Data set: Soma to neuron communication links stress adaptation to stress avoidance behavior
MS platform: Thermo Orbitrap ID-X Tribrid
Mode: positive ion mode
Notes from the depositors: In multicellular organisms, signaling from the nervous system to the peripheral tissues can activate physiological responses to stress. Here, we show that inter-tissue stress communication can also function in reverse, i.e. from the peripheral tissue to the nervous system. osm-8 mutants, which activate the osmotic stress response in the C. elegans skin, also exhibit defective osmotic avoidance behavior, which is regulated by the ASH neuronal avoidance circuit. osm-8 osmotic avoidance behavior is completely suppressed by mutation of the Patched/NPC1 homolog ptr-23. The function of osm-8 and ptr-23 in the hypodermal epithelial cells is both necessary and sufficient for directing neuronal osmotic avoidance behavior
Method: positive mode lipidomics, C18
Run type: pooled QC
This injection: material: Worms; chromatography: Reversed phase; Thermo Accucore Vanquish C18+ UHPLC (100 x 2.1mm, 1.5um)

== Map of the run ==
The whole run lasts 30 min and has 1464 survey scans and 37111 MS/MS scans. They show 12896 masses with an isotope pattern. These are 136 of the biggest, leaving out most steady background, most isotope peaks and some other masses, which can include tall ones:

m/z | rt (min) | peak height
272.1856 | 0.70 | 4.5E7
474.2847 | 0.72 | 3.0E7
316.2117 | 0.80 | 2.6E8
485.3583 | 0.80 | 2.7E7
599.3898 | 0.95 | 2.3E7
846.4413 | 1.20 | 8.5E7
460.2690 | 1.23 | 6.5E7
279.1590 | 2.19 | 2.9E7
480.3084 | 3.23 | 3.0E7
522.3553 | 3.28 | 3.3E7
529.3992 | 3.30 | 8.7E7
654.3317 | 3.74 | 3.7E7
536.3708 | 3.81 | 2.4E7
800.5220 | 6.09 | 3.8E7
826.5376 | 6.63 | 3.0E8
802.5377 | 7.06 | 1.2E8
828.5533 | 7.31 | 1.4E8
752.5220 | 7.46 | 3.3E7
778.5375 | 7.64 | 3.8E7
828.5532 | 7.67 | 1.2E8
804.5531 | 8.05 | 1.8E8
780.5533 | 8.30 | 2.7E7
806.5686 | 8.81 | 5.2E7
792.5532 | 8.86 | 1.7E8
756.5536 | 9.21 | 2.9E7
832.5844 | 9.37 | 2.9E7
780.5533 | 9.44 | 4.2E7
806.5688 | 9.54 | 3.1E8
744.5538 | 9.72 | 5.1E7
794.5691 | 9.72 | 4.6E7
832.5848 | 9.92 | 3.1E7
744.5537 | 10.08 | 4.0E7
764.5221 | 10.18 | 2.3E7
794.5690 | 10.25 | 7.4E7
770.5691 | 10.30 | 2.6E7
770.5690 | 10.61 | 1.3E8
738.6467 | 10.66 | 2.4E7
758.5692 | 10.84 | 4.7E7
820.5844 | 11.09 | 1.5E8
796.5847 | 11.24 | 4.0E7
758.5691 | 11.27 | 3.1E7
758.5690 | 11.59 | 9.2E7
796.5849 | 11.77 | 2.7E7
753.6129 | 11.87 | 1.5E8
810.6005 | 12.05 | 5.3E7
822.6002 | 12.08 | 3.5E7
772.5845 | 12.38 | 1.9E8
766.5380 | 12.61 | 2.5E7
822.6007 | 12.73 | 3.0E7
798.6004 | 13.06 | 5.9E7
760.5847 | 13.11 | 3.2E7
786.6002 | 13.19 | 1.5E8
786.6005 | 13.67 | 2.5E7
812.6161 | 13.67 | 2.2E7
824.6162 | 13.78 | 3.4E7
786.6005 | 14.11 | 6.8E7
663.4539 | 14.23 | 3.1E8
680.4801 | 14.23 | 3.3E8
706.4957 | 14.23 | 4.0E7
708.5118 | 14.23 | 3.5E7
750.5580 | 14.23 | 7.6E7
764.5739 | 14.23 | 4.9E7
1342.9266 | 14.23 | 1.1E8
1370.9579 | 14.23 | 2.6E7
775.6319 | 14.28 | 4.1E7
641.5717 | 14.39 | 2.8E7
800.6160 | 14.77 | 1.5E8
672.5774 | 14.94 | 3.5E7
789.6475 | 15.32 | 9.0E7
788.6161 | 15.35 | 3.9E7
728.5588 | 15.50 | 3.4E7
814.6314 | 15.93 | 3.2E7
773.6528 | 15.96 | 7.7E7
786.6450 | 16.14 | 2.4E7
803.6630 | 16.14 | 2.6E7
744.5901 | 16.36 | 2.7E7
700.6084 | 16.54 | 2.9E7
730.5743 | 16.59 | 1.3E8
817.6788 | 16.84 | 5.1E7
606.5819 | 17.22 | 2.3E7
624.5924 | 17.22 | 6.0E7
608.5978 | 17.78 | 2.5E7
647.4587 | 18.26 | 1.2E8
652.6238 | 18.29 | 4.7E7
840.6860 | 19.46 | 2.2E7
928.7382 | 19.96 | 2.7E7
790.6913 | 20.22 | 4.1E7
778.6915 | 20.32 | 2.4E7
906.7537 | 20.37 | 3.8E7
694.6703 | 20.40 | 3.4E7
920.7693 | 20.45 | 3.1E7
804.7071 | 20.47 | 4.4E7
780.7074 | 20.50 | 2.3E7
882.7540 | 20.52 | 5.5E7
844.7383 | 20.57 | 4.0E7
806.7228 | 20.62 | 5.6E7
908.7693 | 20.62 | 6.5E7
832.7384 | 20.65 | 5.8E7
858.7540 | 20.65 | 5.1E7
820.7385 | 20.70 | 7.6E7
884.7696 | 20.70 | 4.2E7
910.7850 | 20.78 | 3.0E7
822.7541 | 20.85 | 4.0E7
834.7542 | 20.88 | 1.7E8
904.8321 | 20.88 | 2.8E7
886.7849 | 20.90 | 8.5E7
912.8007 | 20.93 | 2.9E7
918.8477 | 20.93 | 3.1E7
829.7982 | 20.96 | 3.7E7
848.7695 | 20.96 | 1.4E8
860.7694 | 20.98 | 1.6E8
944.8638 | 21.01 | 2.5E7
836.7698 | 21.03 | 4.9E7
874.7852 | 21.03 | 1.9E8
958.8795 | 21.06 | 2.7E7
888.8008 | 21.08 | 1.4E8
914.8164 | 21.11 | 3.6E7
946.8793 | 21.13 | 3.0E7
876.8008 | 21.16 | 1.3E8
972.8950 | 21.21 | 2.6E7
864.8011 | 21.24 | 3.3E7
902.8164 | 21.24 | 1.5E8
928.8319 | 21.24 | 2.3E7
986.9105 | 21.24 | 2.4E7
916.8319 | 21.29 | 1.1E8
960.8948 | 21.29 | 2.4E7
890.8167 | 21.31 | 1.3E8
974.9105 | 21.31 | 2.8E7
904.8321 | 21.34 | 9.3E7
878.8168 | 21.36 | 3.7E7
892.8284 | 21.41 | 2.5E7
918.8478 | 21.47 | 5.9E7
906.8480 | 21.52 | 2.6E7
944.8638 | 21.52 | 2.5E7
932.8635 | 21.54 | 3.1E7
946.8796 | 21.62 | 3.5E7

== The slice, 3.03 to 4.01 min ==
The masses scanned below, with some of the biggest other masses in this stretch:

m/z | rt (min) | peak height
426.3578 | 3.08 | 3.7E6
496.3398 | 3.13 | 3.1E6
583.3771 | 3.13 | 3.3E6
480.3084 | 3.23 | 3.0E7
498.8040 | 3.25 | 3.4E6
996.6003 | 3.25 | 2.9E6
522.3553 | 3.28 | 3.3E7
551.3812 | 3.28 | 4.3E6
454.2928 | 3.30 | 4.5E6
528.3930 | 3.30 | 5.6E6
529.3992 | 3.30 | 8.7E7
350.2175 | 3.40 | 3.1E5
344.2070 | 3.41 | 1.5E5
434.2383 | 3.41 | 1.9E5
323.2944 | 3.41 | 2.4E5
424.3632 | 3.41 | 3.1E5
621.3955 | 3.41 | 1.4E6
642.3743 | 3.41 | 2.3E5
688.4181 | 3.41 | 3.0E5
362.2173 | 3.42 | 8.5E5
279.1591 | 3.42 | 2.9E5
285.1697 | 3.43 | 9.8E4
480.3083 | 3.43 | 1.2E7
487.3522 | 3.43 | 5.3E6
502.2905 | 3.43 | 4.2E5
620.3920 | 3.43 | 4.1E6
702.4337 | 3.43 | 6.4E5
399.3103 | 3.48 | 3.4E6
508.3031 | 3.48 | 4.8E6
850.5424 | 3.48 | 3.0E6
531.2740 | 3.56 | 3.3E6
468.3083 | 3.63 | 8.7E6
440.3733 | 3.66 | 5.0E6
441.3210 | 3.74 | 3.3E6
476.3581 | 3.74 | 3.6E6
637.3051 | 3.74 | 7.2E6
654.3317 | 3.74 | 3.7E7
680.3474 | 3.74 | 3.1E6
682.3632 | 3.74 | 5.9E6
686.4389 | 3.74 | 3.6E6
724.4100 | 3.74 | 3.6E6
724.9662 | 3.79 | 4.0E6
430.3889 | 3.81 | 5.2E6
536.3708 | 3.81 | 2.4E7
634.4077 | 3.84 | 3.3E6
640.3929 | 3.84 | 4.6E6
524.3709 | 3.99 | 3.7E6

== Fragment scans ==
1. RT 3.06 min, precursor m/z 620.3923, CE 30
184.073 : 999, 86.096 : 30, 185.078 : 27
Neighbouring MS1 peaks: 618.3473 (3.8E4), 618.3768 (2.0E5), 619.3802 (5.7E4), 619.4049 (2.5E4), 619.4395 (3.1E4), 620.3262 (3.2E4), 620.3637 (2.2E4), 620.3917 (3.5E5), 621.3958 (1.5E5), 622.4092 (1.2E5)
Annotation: The ion is C31H59NO9P+. (p = 0.99). Class: Glycerophospholipids.
Assigned peaks:
- 184.073: C5H15NO4P+

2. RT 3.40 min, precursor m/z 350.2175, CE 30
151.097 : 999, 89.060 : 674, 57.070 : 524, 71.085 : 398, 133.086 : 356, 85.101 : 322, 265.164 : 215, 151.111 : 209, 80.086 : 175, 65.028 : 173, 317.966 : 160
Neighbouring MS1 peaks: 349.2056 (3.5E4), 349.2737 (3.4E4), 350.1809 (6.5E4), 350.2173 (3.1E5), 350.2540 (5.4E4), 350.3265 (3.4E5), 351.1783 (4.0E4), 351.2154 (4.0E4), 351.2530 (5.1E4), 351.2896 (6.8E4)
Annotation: Ion formula probably C16H32NO7+. (p = 0.62) The spectrum may be mixed.
Assigned peaks:
- 265.164: C12H25O6+ loss of C4H7NO
- 151.111: C10H15O+
- 151.097: C6H15O4+
- 133.086: C6H13O3+
- 89.060: C4H9O2+
- 85.101: C6H13+
- 71.085: C5H11+
- 57.070: C4H9+

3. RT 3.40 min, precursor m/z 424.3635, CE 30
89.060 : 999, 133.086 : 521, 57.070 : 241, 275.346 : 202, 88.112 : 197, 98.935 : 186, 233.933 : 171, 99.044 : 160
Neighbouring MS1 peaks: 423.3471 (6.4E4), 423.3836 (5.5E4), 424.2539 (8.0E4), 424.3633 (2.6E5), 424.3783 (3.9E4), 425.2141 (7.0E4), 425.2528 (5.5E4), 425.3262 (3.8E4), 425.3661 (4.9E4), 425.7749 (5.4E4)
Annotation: Tentatively Laureth-5, CCCCCCCCCCCCOCCOCCOCCOCCOCCO or a related isomer (C22H46O6, [M+NH4]+). (p = 0.52) The spectrum may be mixed.
Ranked candidates for C22H46O6 [M+NH4]+:
- Laureth-5, CCCCCCCCCCCCOCCOCCOCCOCCOCCO, p=0.16
- none of these, p=0.84
Assigned peaks:
- 99.044: C5H7O2+
- 57.070: C4H9+

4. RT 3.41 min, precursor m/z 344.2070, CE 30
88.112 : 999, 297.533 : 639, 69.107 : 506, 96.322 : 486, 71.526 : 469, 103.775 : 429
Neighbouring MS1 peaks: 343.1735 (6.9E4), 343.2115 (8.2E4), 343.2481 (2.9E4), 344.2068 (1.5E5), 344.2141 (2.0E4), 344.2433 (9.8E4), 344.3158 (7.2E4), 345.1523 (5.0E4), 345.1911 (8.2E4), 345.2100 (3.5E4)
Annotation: Ion formula probably C17H30NO6+. This ion alone may not settle the call. Much of the strong signal is not assigned to this ion. The spectrum may be mixed.

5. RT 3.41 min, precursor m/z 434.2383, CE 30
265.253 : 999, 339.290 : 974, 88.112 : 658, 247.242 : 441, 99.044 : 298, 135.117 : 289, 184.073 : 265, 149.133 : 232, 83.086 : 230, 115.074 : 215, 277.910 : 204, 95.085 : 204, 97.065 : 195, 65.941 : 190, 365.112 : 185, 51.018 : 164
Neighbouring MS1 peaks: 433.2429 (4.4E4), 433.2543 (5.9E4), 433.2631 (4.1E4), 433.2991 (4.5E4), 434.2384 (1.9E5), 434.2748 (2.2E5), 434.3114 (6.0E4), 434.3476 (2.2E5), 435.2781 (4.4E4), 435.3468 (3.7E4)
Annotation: By mass alone: 135.117 C10H15+, 99.044 C5H7O2+, 97.065 C6H9O+, 95.085 C7H11+, 88.112 C5H14N+, 83.086 C6H11+. The spectrum may be mixed.

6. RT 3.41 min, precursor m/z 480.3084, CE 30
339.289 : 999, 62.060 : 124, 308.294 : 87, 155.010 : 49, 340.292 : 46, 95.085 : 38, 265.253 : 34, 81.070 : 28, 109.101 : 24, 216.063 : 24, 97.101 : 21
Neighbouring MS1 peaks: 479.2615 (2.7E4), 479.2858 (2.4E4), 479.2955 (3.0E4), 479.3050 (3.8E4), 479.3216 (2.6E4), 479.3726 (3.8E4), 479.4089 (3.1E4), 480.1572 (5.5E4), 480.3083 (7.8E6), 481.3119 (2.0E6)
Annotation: [M+H]+ of LPE 18:1, C23H46NO7P (rule-based lipid annotation).
Assigned peaks:
- 339.289: C21H39O3+
- 308.294: C20H38NO+
- 155.010: C3H8O5P+
- 62.060: C2H8NO+

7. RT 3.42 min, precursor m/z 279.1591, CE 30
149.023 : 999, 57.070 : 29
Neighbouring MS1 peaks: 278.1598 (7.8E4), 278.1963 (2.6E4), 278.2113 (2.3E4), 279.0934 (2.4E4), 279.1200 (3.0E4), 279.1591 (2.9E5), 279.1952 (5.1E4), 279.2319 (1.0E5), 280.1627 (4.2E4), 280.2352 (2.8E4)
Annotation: The ion is C16H23O4+. (p = 0.98). Class: Benzene and substituted derivatives. This scan alone may not settle the call.
Ranked candidates for C16H22O4 [M+H]+:
- Dibutyl phthalate, CCCCOC(=O)c1ccccc1C(=O)OCCCC, p=0.29
- Diisobutyl phthalate, CC(C)COC(=O)c1ccccc1C(=O)OCC(C)C, p=0.05
- none of these, p=0.66
Assigned peaks:
- 149.023: C8H5O3+

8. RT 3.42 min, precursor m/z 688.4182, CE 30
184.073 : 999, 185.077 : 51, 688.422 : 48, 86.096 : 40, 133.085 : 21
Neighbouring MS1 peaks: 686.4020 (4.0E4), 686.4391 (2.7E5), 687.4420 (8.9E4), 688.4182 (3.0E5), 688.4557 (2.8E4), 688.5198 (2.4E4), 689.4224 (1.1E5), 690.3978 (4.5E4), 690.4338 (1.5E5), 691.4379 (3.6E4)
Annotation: C35H63NO10P+; most likely C35H62NO10P as [M+H]+. No structure assigned. (p = 0.87).
Assigned peaks:
- 688.422: C35H63NO10P+ precursor
- 184.073: C5H15NO4P+
- 86.096: C5H12N+

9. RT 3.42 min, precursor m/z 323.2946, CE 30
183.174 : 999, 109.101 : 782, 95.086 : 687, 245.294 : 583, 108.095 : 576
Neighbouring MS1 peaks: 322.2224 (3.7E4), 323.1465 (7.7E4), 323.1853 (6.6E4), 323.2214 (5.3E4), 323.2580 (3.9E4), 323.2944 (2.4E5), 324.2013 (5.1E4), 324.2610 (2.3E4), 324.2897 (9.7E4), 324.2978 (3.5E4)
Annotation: Ion formula probably C21H39O2+. (p = 0.75).
Assigned peaks:
- 183.174: C12H23O+
- 109.101: C8H13+
- 95.086: C7H11+

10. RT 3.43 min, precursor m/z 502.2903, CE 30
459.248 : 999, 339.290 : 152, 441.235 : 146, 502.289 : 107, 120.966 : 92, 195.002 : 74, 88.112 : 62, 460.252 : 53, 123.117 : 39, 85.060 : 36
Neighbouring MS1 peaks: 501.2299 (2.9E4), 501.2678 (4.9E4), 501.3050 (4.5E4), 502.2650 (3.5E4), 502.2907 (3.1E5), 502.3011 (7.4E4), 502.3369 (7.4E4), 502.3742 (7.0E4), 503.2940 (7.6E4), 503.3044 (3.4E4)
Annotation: Appears at about the same time as scan 6, and the two masses fit one molecule, C23H46NO7P, as [M+H]+ there and [M+Na]+ here. LPE 18:1, C23H46NO7P, [M+Na]+ (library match).
Assigned peaks:
- 502.289: C23H46NNaO7P+ precursor
- 459.248: C21H41NaO7P+ loss of C2H5N
- 195.002: C3H9NaO6P+

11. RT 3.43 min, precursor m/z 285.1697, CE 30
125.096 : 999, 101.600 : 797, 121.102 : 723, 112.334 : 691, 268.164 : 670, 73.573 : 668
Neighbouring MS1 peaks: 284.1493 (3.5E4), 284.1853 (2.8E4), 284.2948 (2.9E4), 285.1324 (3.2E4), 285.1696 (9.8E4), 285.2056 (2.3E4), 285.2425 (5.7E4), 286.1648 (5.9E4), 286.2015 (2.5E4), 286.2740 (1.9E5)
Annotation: Ion formula probably C15H25O5+. Much of the strong signal is not assigned to this ion. The spectrum may be mixed.

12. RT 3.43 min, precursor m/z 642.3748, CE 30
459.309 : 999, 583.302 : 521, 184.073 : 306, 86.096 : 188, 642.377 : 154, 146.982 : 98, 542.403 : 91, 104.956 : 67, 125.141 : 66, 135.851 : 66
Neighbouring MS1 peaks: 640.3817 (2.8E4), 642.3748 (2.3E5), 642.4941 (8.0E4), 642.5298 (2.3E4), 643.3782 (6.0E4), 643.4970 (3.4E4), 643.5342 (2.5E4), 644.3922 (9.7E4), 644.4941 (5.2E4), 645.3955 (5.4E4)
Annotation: Ion formula probably C31H58NNaO9P+.
Assigned peaks:
- 642.377: C31H58NNaO9P+ precursor
- 146.982: C2H5NaO4P+
- 86.096: C5H12N+

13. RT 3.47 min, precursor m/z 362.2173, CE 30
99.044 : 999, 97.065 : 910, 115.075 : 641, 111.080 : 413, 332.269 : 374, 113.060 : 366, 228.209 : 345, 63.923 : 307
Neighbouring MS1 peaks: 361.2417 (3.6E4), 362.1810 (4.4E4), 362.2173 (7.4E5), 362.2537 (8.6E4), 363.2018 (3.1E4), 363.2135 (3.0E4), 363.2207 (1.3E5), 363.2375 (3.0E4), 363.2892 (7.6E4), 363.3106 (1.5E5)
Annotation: The ion is C17H32NO7+. (p = 0.97).
Ranked candidates for C17H28O7 [M+NH4]+:
- [6-oxo-6-(2-prop-2-enoyloxyethoxy)hexyl] 6-hydroxyhexanoate, C=CC(=O)OCCOC(=O)CCCCCOC(=O)CCCCCO, p=0.11
- C=CC(=O)OCCCOC(C1COC(C)(C)O1)C1COC(C)(C)O1, p=0.04
- none of these, p=0.85
Assigned peaks:
- 115.075: C6H11O2+
- 113.060: C6H9O2+
- 111.080: C7H11O+
- 99.044: C5H7O2+
- 97.065: C6H9O+

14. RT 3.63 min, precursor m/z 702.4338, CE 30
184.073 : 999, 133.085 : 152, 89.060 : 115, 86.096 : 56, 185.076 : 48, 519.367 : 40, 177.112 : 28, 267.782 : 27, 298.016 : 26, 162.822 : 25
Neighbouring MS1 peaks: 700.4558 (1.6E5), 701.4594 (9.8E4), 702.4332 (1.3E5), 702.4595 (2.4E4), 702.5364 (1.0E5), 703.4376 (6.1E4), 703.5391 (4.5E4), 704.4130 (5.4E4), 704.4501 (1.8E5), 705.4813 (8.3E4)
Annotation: Tentatively the lipid PS 30:3 (C36H64NO10P, [M+H]+). (p = 0.54).
Assigned peaks:
- 519.367: C31H51O6+
- 184.073: C5H15NO4P+
- 86.096: C5H12N+

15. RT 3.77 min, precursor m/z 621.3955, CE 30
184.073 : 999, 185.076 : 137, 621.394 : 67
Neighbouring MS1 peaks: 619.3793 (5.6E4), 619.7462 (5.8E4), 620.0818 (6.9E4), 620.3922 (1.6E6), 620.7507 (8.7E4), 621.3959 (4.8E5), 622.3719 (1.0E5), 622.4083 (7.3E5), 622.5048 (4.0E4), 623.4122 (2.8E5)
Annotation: The ion is C31H59NO9P+. (p = 0.96) Class: Glycerophospholipids. What was isolated is the M+1 isotope of that ion.

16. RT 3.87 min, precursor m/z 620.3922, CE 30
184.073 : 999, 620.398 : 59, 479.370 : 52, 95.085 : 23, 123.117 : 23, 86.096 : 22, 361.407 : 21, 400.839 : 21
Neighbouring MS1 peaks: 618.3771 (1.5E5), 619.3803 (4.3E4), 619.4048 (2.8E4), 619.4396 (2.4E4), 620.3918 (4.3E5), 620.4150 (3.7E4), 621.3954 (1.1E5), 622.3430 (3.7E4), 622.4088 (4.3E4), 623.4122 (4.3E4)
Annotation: The ion is C31H59NO9P+. (p = 0.97). Class: Glycerophospholipids.
Assigned peaks:
- 620.398: C31H59NO9P+ precursor
- 184.073: C5H15NO4P+

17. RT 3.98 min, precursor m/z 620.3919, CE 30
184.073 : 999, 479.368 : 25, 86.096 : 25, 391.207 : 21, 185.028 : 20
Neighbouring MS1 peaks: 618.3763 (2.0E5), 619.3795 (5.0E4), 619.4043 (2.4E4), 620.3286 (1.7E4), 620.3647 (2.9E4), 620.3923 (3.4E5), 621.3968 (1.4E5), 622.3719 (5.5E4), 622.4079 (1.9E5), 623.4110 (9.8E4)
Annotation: The ion is C31H59NO9P+. (p = 0.96). Class: Glycerophospholipids.
Assigned peaks:
- 184.073: C5H15NO4P+

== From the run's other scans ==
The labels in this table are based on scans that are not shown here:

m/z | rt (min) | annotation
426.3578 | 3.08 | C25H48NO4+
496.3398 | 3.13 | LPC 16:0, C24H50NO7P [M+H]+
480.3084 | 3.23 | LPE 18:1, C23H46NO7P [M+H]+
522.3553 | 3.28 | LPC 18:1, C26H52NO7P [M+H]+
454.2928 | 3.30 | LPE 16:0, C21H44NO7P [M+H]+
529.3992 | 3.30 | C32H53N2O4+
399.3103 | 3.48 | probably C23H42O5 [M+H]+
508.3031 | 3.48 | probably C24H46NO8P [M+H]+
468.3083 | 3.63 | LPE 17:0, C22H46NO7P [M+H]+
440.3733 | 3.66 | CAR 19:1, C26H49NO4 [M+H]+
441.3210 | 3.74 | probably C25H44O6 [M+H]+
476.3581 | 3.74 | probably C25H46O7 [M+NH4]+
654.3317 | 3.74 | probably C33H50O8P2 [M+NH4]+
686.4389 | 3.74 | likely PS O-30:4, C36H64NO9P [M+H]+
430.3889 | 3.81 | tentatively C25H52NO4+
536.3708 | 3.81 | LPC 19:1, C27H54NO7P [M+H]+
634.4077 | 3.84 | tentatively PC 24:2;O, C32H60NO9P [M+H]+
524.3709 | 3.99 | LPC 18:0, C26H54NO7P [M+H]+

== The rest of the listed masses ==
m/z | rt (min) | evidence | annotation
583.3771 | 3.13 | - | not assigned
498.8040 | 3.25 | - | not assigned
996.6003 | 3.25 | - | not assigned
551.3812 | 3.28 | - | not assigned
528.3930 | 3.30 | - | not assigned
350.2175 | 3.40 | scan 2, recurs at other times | tentatively C16H32NO7+ (the spectrum may be mixed) (perhaps background, or a peak's tail)
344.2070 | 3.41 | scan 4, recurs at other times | tentatively C17H30NO6+ (the spectrum may be mixed) (perhaps background, or a peak's tail)
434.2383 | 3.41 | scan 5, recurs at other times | not assigned (perhaps background, or a peak's tail)
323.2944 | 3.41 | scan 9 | tentatively C21H39O2+
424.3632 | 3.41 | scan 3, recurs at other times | tentatively Laureth-5 or an isomer, C22H46O6 [M+NH4]+ (the spectrum may be mixed), usually a lab contaminant (perhaps background, or a peak's tail)
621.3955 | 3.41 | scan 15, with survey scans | probably an isotope peak of 620.3920
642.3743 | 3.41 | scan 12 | tentatively C31H58NNaO9P+
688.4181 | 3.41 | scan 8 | probably C35H62NO10P [M+H]+
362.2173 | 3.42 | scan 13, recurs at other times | C17H32NO7+ (perhaps background, or a peak's tail)
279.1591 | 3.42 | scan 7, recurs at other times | probably C16H23O4+ (perhaps background, or a peak's tail)
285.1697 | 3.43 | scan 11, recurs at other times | tentatively C15H25O5+ (the spectrum may be mixed) (perhaps background, or a peak's tail)
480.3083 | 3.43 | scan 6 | LPE 18:1, C23H46NO7P [M+H]+
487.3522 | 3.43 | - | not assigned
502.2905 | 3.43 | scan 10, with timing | probably [M+Na]+ of the molecule that gives 480.3083 (LPE 18:1)
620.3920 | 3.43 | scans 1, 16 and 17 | C31H59NO9P+
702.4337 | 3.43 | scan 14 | tentatively PS 30:3, C36H64NO10P [M+H]+
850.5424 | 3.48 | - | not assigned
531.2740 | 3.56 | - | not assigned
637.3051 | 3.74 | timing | probably [M+H]+ of the molecule that gives 654.3317 (C33H50O8P2)
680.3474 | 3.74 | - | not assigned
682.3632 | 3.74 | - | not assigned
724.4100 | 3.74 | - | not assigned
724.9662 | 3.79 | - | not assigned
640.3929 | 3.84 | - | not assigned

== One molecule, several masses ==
- At 3.43 min, 2 masses probably come from one molecule, LPE 18:1 (C23H46NO7P): 480.3083 [M+H]+ and 502.2905 [M+Na]+.
- At 3.74 min, 2 masses probably come from one molecule, C33H50O8P2: 654.3317 [M+NH4]+ and 637.3051 [M+H]+.